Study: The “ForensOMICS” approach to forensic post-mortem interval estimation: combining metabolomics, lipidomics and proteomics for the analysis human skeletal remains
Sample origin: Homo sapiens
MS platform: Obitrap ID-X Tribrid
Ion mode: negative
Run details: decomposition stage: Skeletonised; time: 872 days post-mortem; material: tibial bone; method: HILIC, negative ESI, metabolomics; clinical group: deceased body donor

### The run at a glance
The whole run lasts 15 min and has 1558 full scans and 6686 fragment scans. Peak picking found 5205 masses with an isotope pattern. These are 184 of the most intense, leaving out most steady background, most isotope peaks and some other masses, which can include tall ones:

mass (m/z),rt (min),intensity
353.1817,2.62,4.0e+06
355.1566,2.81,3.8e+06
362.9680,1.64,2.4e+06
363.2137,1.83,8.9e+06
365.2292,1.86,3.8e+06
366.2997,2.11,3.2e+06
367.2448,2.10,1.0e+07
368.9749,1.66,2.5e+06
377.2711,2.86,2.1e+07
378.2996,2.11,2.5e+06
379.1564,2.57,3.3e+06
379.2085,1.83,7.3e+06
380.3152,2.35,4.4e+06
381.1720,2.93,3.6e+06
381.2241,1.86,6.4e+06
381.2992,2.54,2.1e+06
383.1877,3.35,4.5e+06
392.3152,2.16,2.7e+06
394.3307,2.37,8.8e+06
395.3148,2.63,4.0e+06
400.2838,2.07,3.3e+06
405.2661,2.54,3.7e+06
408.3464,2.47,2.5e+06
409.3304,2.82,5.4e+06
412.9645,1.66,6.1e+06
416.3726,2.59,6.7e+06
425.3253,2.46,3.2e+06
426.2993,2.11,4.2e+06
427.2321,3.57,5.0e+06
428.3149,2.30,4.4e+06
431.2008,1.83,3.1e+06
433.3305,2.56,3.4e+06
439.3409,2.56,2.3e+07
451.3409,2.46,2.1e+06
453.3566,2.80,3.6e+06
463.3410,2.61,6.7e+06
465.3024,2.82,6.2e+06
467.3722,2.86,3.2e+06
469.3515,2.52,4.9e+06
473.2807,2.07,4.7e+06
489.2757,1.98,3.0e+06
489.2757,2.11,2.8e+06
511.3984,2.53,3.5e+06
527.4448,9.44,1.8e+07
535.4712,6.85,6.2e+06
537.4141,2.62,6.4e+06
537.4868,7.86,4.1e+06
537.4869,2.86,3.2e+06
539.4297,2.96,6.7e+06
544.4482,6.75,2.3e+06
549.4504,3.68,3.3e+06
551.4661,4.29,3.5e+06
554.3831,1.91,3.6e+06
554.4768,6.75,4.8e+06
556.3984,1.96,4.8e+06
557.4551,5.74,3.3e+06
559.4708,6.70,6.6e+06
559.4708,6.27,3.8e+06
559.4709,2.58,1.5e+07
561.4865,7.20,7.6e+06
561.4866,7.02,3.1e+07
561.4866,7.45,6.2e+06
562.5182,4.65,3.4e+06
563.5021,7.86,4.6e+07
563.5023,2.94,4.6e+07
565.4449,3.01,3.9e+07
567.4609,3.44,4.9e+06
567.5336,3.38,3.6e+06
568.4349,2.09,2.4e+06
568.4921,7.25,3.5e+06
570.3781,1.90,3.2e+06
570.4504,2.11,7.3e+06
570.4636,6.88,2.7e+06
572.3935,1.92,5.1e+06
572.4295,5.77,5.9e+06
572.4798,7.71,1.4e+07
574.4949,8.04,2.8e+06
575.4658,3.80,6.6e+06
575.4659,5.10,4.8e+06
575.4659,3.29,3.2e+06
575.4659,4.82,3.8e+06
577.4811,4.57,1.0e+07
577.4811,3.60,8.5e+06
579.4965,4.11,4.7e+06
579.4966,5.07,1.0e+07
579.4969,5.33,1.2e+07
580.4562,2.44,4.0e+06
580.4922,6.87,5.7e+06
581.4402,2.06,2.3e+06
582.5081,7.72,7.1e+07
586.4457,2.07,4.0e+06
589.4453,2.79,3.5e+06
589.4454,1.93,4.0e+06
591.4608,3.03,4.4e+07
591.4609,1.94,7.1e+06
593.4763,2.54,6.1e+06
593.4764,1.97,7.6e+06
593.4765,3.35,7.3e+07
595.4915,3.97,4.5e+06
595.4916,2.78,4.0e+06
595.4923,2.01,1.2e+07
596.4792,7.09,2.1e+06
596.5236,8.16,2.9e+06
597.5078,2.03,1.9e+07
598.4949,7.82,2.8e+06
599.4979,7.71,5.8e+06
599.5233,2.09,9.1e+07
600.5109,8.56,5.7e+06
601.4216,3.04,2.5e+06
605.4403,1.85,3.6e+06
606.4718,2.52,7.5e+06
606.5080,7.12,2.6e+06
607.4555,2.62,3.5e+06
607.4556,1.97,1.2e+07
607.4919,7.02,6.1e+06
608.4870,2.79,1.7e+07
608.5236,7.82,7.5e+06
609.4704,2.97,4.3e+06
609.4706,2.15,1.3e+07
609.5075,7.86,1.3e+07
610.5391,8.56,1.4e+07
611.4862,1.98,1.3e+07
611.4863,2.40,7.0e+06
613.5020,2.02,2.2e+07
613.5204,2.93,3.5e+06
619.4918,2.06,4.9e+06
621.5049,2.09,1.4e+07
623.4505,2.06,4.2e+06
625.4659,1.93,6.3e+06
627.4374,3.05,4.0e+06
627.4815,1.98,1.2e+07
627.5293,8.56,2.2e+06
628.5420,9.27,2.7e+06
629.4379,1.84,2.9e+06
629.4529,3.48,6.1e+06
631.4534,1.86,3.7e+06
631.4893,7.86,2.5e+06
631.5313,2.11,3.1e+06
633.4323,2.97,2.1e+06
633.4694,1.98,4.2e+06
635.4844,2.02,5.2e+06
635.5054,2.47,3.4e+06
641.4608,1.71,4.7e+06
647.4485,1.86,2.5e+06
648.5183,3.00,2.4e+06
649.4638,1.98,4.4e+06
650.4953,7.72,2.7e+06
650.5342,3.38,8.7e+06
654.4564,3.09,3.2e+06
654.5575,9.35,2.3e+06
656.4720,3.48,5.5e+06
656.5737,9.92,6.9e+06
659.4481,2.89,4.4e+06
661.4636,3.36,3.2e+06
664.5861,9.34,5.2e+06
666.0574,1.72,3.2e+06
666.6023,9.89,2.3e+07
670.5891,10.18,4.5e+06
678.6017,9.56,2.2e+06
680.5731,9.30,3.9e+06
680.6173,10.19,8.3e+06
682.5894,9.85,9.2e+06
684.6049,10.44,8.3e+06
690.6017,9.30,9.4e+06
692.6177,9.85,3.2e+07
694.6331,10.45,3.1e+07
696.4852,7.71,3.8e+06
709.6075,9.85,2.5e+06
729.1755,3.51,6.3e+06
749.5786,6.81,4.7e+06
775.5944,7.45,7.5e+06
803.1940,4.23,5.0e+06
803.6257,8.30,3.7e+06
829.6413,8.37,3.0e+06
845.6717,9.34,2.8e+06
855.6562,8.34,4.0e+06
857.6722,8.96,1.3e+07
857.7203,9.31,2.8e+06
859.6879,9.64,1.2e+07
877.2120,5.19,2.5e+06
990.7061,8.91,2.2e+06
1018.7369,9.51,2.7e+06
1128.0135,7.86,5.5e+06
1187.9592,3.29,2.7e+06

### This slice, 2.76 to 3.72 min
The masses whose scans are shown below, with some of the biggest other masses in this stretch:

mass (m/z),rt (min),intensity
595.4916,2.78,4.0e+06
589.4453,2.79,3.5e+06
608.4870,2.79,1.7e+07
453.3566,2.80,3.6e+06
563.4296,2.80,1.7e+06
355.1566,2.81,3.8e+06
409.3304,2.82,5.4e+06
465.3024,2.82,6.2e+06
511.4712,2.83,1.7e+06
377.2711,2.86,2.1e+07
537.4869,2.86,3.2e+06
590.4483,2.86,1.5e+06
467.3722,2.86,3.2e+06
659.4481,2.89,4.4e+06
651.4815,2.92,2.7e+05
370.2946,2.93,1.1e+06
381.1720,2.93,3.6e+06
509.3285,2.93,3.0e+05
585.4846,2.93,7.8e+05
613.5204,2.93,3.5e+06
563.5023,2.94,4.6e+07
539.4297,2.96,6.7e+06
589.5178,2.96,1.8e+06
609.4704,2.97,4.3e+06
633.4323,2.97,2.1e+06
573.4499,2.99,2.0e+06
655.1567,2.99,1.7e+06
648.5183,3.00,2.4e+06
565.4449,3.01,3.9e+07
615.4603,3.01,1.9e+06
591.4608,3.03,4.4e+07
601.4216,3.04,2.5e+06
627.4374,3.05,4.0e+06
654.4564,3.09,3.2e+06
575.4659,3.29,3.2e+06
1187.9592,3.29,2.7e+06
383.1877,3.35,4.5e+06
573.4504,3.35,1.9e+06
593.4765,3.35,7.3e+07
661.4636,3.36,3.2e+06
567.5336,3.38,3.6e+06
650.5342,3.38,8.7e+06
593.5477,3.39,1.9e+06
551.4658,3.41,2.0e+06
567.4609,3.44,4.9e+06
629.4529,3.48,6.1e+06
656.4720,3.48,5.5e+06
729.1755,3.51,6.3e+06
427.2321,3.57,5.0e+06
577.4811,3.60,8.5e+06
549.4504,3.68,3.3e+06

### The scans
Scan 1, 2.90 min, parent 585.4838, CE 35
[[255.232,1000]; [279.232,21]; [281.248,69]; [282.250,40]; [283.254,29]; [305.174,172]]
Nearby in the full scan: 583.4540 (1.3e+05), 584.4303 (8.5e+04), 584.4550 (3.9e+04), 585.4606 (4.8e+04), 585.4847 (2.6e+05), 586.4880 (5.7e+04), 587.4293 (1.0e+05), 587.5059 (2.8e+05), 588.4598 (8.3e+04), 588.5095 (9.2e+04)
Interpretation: The ion is C36H66NaO4-. This ion alone may not settle the call.
Peak formulas, by exact mass:
- 255.232: C16H31O2-

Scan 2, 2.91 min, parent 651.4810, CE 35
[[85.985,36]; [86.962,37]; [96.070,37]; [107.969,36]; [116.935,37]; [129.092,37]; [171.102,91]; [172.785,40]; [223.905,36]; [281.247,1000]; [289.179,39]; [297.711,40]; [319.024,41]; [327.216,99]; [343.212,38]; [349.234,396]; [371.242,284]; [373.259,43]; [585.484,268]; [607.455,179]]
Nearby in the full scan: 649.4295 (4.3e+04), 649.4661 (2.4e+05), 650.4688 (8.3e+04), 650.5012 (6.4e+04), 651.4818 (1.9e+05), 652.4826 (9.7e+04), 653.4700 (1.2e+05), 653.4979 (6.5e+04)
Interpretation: The ion is C36H66F3O6-. This ion alone may not settle the call.
Peak formulas, by exact mass:
- 171.102: C9H15O3-
- 607.455: C34H62F3O5- (C2H4O lost)

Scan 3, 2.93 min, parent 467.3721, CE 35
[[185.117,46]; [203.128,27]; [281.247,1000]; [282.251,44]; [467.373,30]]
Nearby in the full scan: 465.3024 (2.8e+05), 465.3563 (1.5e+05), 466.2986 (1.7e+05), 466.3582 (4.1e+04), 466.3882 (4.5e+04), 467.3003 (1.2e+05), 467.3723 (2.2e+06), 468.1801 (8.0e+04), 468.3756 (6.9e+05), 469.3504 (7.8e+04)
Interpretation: Ion C28H51O5-, likely [M-H]- of C28H52O5; structure open.
Ranked candidates for C28H52O5 [M-H]-:
- CCCCCCCCC=CCCCCCCCC(=O)OC(CCCCCCCO)CC(=O)O (in silico): 0.05
- CCCCCCCCC=CCCCCCCCC(=O)OC(CCCCCC(C)O)CC(=O)O (in silico): 0.03
- something else: 0.92
Peak formulas, by exact mass:
- 185.117: C10H17O3-
- 281.247: C18H33O2-
- 467.373: precursor

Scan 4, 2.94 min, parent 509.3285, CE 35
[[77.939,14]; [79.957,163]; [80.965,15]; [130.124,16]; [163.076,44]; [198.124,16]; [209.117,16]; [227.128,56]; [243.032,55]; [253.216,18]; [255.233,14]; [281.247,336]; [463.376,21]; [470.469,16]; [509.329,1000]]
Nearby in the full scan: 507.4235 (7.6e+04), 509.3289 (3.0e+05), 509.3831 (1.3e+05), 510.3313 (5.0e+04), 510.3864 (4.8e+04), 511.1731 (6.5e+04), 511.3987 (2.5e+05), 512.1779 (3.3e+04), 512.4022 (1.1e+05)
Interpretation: The ion is C29H49O5S-.
Peak formulas, by exact mass:
- 80.965: HO3S-
- 163.076: C10H11O2-
- 209.117: C12H17O3-
- 227.128: C12H19O4-
- 243.032: C10H11O5S-
- 253.216: C16H29O2-
- 255.233: C16H31O2-
- 281.247: C18H33O2-
- 509.329: precursor

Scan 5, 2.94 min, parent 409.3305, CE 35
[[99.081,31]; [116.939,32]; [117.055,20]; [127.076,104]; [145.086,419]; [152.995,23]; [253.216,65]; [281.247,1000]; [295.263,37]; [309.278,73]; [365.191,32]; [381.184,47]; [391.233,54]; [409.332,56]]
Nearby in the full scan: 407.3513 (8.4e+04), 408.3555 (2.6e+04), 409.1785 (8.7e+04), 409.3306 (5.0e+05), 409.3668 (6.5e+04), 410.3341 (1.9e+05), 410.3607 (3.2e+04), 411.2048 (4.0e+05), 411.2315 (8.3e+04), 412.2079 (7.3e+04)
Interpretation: Ion C25H45O4-, likely [M-H]- of C25H46O4; structure open.
Peak formulas, by exact mass:
- 127.076: C7H11O2-
- 145.086: C7H13O3-
- 253.216: C16H29O2-
- 281.247: C18H33O2-
- 309.278: C20H37O2-
- 409.332: precursor

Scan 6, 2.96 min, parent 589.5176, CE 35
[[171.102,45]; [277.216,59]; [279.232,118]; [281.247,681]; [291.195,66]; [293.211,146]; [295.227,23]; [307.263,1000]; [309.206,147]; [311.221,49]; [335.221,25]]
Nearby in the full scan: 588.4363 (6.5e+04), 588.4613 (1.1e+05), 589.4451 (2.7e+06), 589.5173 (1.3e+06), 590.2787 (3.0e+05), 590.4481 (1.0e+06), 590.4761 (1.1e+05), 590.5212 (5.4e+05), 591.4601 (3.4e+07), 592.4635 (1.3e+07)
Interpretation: The ion is C38H69O4-.
Peak formulas, by exact mass:
- 171.102: C9H15O3-
- 277.216: C18H29O2-
- 279.232: C18H31O2-
- 281.247: C18H33O2-
- 291.195: C18H27O3-
- 293.211: C18H29O3-
- 307.263: C20H35O2-
- 309.206: C18H29O4-
- 311.221: C18H31O4-

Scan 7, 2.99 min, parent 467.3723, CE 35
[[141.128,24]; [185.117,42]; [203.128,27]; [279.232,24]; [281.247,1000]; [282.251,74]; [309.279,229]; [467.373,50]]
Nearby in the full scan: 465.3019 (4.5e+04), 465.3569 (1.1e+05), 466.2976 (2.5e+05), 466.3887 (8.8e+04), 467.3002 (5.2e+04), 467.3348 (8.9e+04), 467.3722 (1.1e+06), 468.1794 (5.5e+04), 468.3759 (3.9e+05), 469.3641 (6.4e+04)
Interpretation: Ion C28H51O5-, likely [M-H]- of C28H52O5; structure open.
Ranked candidates for C28H52O5 [M-H]-:
- CCCCCCCCC=CCCCCCCCC(=O)OC(CCCCCCCO)CC(=O)O (in silico): 0.05
- CCCCCCCCC=CCCCCCCCC(=O)OC(CCCCCC(C)O)CC(=O)O (in silico): 0.03
- something else: 0.92
Peak formulas, by exact mass:
- 185.117: C10H17O3-
- 281.247: C18H33O2-
- 309.279: C20H37O2-
- 467.373: precursor

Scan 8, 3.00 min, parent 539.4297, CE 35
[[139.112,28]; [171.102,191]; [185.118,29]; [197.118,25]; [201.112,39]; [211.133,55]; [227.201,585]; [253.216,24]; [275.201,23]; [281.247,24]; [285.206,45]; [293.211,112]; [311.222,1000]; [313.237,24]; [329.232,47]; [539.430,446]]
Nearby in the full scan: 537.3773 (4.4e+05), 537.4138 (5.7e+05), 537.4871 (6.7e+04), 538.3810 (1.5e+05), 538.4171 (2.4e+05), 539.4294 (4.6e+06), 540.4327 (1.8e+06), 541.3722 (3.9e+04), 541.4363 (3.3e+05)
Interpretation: The ion is C32H59O6-.
Peak formulas, by exact mass:
- 171.102: C9H15O3-
- 211.133: C12H19O3-
- 227.201: C14H27O2-
- 285.206: C16H29O4-
- 293.211: C18H29O3-
- 311.222: C18H31O4-
- 329.232: C18H33O5-
- 539.430: precursor

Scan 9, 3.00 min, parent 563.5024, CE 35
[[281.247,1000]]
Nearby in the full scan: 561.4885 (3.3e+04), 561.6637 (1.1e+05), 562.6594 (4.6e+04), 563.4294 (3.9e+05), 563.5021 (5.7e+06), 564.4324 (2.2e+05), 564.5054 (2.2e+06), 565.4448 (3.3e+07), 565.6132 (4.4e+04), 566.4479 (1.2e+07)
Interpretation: The ion is C36H67O4-. Class: Fatty Acyls.
Peak formulas, by exact mass:
- 281.247: C18H33O2-

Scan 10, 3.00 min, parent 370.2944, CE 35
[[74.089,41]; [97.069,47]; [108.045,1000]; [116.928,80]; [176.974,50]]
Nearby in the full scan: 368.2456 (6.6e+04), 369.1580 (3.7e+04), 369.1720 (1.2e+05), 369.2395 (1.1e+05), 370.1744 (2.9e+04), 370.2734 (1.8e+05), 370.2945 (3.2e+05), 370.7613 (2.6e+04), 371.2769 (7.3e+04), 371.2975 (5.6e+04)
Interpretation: Tentative formulas, best first: C21H40NO4- 0.57. The first would be C21H41NO4 as [M-H]-. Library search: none.

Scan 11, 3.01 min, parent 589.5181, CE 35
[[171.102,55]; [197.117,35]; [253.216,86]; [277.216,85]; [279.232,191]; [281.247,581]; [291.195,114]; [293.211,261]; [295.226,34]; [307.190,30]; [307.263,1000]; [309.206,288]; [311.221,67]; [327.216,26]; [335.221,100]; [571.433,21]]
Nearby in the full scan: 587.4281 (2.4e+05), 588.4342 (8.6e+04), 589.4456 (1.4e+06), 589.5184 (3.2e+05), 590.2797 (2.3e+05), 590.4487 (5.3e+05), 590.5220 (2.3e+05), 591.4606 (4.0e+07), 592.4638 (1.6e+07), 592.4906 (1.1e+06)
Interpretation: The ion is C38H69O4-.
Peak formulas, by exact mass:
- 171.102: C9H15O3-
- 253.216: C16H29O2-
- 277.216: C18H29O2-
- 279.232: C18H31O2-
- 281.247: C18H33O2-
- 291.195: C18H27O3-
- 293.211: C18H29O3-
- 307.263: C20H35O2-
- 309.206: C18H29O4-
- 311.221: C18H31O4-
- 335.221: C20H31O4-

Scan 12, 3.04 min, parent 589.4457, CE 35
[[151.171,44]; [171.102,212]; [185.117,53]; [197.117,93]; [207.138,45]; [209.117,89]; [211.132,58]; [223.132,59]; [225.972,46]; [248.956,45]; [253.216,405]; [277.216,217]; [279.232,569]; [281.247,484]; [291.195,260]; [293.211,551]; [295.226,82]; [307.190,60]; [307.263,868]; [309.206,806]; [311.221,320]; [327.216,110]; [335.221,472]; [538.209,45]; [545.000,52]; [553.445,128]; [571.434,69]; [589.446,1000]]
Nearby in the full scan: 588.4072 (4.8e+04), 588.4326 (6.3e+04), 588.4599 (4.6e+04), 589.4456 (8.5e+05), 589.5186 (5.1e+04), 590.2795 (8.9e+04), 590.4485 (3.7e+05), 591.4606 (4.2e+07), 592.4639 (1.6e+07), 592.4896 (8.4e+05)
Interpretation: Ion C36H61O6-, likely [M-H]- of C36H62O6; structure open.
Peak formulas, by exact mass:
- 171.102: C9H15O3-
- 185.117: C10H17O3-
- 197.117: C11H17O3-
- 207.138: C13H19O2-
- 209.117: C12H17O3-
- 211.132: C12H19O3-
- 223.132: C13H19O3-
- 253.216: C16H29O2-
- 277.216: C18H29O2-
- 279.232: C18H31O2-
- 281.247: C18H33O2-
- 291.195: C18H27O3-
- 293.211: C18H29O3-
- 295.226: C18H31O3-
- 307.190: C18H27O4-
- 307.263: C20H35O2-
- 309.206: C18H29O4-
- 311.221: C18H31O4-
- 327.216: C18H31O5-
- 335.221: C20H31O4-
- 571.434: C36H59O5- (H2O lost)
- 589.446: precursor

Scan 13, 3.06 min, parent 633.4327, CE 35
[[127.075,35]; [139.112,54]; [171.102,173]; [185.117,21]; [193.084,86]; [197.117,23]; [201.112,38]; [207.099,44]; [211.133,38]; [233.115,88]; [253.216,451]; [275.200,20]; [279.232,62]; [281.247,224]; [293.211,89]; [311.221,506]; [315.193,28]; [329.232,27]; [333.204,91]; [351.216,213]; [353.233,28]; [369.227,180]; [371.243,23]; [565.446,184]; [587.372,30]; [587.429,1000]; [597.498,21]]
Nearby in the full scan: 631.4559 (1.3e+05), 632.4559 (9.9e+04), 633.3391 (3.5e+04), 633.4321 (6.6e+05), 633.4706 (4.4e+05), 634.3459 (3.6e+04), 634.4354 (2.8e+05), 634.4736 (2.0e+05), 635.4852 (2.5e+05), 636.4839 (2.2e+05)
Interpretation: The ion is C35H62NaO8-. This ion alone may not settle the call.
Peak formulas, by exact mass:
- 139.112: C9H15O-
- 171.102: C9H15O3-
- 193.084: C9H14NaO3-
- 207.099: C10H16NaO3-
- 233.115: C12H18NaO3-
- 587.429: C34H60NaO6- (CH2O2 lost)

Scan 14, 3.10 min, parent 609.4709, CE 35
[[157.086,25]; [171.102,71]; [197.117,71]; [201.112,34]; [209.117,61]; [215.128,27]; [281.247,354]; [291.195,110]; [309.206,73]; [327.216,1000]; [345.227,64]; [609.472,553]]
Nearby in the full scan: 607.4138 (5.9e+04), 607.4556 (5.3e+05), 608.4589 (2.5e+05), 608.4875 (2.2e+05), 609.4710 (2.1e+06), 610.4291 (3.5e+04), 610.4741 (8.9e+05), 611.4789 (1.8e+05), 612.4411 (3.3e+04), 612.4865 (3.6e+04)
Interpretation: Ion formula probably C36H65O7-.
Peak formulas, by exact mass:
- 171.102: C9H15O3-
- 197.117: C11H17O3-
- 209.117: C12H17O3-
- 281.247: C18H33O2-
- 291.195: C18H27O3-
- 309.206: C18H29O4-
- 327.216: C18H31O5-
- 345.227: C18H33O6-
- 609.472: precursor

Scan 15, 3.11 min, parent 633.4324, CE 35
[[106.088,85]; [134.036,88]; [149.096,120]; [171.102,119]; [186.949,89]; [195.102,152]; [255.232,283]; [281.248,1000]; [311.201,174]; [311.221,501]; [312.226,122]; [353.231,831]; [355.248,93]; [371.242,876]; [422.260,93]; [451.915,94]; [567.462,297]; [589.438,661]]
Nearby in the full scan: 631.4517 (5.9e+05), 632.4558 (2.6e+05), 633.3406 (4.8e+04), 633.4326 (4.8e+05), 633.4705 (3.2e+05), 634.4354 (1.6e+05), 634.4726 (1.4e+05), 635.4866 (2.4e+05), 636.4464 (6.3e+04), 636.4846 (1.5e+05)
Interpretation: The ion is C35H62NaO8-. This ion alone may not settle the call.
Peak formulas, by exact mass:
- 149.096: C10H13O-
- 171.102: C9H15O3-
- 195.102: C11H15O3-
- 255.232: C16H31O2-
- 589.438: C34H62NaO6- (CO2 lost)

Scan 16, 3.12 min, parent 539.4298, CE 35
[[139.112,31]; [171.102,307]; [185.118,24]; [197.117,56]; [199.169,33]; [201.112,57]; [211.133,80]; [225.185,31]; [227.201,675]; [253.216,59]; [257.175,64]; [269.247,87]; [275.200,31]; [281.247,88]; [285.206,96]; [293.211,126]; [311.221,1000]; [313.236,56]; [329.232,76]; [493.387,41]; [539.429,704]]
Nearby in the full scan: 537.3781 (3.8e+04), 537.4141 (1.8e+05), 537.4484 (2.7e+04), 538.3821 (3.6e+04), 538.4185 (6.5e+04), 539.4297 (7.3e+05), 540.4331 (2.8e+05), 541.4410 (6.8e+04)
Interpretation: The ion is C32H59O6-.
Peak formulas, by exact mass:
- 171.102: C9H15O3-
- 197.117: C11H17O3-
- 201.112: C10H17O4-
- 211.133: C12H19O3-
- 227.201: C14H27O2-
- 253.216: C16H29O2-
- 257.175: C14H25O4-
- 269.247: C17H33O2-
- 281.247: C18H33O2-
- 285.206: C16H29O4-
- 293.211: C18H29O3-
- 311.221: C18H31O4-
- 313.236: C18H33O4-
- 329.232: C18H33O5-
- 493.387: C30H53O5- (C2H6O lost)
- 539.429: precursor

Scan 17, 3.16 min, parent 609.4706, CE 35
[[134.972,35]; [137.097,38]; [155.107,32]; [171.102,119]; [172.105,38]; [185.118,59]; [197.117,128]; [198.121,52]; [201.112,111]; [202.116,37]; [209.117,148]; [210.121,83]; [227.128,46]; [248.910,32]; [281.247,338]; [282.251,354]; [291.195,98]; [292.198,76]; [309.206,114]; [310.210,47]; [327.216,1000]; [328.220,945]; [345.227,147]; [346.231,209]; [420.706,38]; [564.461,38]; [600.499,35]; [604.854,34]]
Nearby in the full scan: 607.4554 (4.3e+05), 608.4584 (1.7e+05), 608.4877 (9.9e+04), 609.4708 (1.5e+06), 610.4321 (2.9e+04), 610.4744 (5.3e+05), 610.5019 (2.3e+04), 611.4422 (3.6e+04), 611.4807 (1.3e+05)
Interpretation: Ion C36H65O7-, likely [M-H]- of C36H66O7; structure open. A better scan would help confirm this.
Peak formulas, by exact mass:
- 171.102: C9H15O3-
- 185.118: C10H17O3-
- 197.117: C11H17O3-
- 201.112: C10H17O4-
- 209.117: C12H17O3-
- 227.128: C12H19O4-
- 281.247: C18H33O2-
- 291.195: C18H27O3-
- 309.206: C18H29O4-
- 327.216: C18H31O5-
- 345.227: C18H33O6-

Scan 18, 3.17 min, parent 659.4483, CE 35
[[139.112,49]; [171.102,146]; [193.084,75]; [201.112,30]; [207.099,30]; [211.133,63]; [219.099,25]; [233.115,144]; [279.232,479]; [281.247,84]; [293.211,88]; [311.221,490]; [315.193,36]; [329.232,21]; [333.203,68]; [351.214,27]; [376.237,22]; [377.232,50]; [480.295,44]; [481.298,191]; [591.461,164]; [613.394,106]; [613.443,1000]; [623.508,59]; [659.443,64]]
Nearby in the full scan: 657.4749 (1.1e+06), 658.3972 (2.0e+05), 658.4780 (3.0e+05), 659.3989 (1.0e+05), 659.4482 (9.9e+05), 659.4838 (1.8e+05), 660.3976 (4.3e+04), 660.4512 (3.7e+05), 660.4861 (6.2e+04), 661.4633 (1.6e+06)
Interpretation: Precursor loses CH2O2 to 613.443. Tentative formulas, best first: C34H63N2O10- 0.44. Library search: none.

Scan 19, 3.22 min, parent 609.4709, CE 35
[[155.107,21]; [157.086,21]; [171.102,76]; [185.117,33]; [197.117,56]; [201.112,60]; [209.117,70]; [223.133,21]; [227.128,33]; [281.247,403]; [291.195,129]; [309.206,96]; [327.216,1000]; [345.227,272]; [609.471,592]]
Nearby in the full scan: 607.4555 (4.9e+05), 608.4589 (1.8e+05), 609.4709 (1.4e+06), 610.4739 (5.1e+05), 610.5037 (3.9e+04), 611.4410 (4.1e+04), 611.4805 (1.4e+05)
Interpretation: Ion formula probably C36H65O7-.
Peak formulas, by exact mass:
- 171.102: C9H15O3-
- 197.117: C11H17O3-
- 201.112: C10H17O4-
- 209.117: C12H17O3-
- 281.247: C18H33O2-
- 291.195: C18H27O3-
- 309.206: C18H29O4-
- 327.216: C18H31O5-
- 345.227: C18H33O6-
- 609.471: precursor

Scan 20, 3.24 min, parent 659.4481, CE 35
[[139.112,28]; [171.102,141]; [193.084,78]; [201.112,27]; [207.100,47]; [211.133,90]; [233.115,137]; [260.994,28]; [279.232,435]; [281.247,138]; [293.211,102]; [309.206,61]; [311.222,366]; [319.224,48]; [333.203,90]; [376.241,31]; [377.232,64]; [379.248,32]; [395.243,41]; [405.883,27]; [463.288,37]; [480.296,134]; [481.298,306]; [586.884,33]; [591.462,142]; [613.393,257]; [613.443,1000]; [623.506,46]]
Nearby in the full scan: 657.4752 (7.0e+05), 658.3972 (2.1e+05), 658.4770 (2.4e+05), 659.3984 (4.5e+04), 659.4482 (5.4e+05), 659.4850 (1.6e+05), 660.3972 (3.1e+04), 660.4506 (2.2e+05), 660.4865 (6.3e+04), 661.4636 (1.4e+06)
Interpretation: Precursor loses CH2O2 to 613.443. Tentative formulas, best first: C34H63N2O10- 0.43. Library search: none.

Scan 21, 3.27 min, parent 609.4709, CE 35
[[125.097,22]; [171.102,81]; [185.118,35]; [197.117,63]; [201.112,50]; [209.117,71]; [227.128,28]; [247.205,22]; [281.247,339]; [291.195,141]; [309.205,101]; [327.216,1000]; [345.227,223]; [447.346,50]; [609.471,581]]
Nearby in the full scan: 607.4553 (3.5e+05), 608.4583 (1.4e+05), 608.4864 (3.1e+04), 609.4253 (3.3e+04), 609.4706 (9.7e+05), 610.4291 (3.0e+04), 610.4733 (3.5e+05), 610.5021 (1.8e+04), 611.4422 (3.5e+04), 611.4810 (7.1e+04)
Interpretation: Ion formula probably C36H65O7-.
Peak formulas, by exact mass:
- 171.102: C9H15O3-
- 197.117: C11H17O3-
- 201.112: C10H17O4-
- 209.117: C12H17O3-
- 281.247: C18H33O2-
- 291.195: C18H27O3-
- 309.205: C18H29O4-
- 327.216: C18H31O5-
- 345.227: C18H33O6-
- 447.346: C28H47O4-
- 609.471: precursor

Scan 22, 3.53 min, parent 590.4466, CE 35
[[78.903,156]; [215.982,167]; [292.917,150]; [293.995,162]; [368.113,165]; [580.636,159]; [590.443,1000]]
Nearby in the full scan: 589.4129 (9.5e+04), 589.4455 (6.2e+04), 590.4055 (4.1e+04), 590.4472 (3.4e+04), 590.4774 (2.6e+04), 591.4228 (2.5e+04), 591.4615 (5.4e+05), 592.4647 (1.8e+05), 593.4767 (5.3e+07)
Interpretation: The ion is C32H64NO6S-. A better scan would help confirm this. The spectrum may be mixed.

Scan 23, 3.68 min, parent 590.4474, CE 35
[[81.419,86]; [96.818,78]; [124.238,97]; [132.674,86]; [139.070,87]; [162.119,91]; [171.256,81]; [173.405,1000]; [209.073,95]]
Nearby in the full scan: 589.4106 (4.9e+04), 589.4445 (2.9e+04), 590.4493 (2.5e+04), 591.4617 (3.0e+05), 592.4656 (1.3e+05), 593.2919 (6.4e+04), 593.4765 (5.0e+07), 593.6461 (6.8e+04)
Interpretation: The ion is C32H64NO6S-. A better scan would help confirm this. Some main peaks are unassigned, so the spectrum may be mixed.

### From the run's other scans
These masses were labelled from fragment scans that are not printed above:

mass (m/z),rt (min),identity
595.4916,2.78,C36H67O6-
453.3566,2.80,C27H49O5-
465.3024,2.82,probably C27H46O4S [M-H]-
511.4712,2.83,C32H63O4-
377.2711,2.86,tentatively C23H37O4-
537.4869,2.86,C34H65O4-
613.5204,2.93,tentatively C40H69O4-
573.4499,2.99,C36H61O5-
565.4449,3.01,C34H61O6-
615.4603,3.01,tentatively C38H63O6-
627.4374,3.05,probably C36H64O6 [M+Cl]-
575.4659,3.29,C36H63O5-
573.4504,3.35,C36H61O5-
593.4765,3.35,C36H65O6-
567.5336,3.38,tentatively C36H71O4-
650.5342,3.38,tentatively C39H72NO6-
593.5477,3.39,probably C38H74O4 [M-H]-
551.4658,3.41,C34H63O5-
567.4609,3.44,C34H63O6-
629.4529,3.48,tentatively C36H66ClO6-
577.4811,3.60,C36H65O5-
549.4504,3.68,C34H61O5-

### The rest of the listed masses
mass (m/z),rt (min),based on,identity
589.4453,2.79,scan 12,probably C36H62O6 [M-H]-
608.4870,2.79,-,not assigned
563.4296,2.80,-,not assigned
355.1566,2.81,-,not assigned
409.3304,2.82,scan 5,probably C25H46O4 [M-H]-
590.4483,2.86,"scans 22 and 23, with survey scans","probably an isotope peak of 589.4453, and not the ion that its scan alone suggests"
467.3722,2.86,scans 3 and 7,probably C28H52O5 [M-H]-
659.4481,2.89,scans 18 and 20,not assigned
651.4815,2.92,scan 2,probably C36H66F3O6-
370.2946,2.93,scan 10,not assigned
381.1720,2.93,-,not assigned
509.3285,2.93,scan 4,C29H49O5S-
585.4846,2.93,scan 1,probably C36H66NaO4-
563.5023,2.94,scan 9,C36H67O4-
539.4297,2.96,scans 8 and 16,C32H59O6-
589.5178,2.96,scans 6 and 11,C38H69O4-
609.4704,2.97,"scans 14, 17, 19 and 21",probably C36H66O7 [M-H]-
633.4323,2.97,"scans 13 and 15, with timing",probably [M-H+HCOONa]- of the molecule that gives 565.4449 (C34H62O6)
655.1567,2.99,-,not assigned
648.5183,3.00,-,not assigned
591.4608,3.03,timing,probably [M-H]- of the molecule that gives 627.4374 (C36H64O6)
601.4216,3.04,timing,probably [M+Cl]- of the molecule that gives 565.4449 (C34H62O6)
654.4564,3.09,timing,probably [M+NO3]- of the molecule that gives 627.4374 (C36H64O6)
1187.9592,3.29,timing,probably [2M-H]- of the molecule that gives 593.4765 (C36H66O6)
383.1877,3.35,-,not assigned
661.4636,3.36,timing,probably [M-H+HCOONa]- of the molecule that gives 593.4765 (C36H66O6)
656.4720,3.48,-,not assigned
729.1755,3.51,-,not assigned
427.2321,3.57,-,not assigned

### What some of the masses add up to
- At 3.01 min, 3 masses probably come from one molecule, C34H62O6: 565.4449 [M-H]-, 601.4216 [M+Cl]- and 633.4323 [M-H+HCOONa]-.
- At 3.05 min, 3 masses probably come from one molecule, C36H64O6: 627.4374 [M+Cl]-, 591.4608 [M-H]- and 654.4564 [M+NO3]-.
- At 3.35 min, 3 masses probably come from one molecule, C36H66O6: 593.4765 [M-H]-, 661.4636 [M-H+HCOONa]- and 1187.9592 [2M-H]-.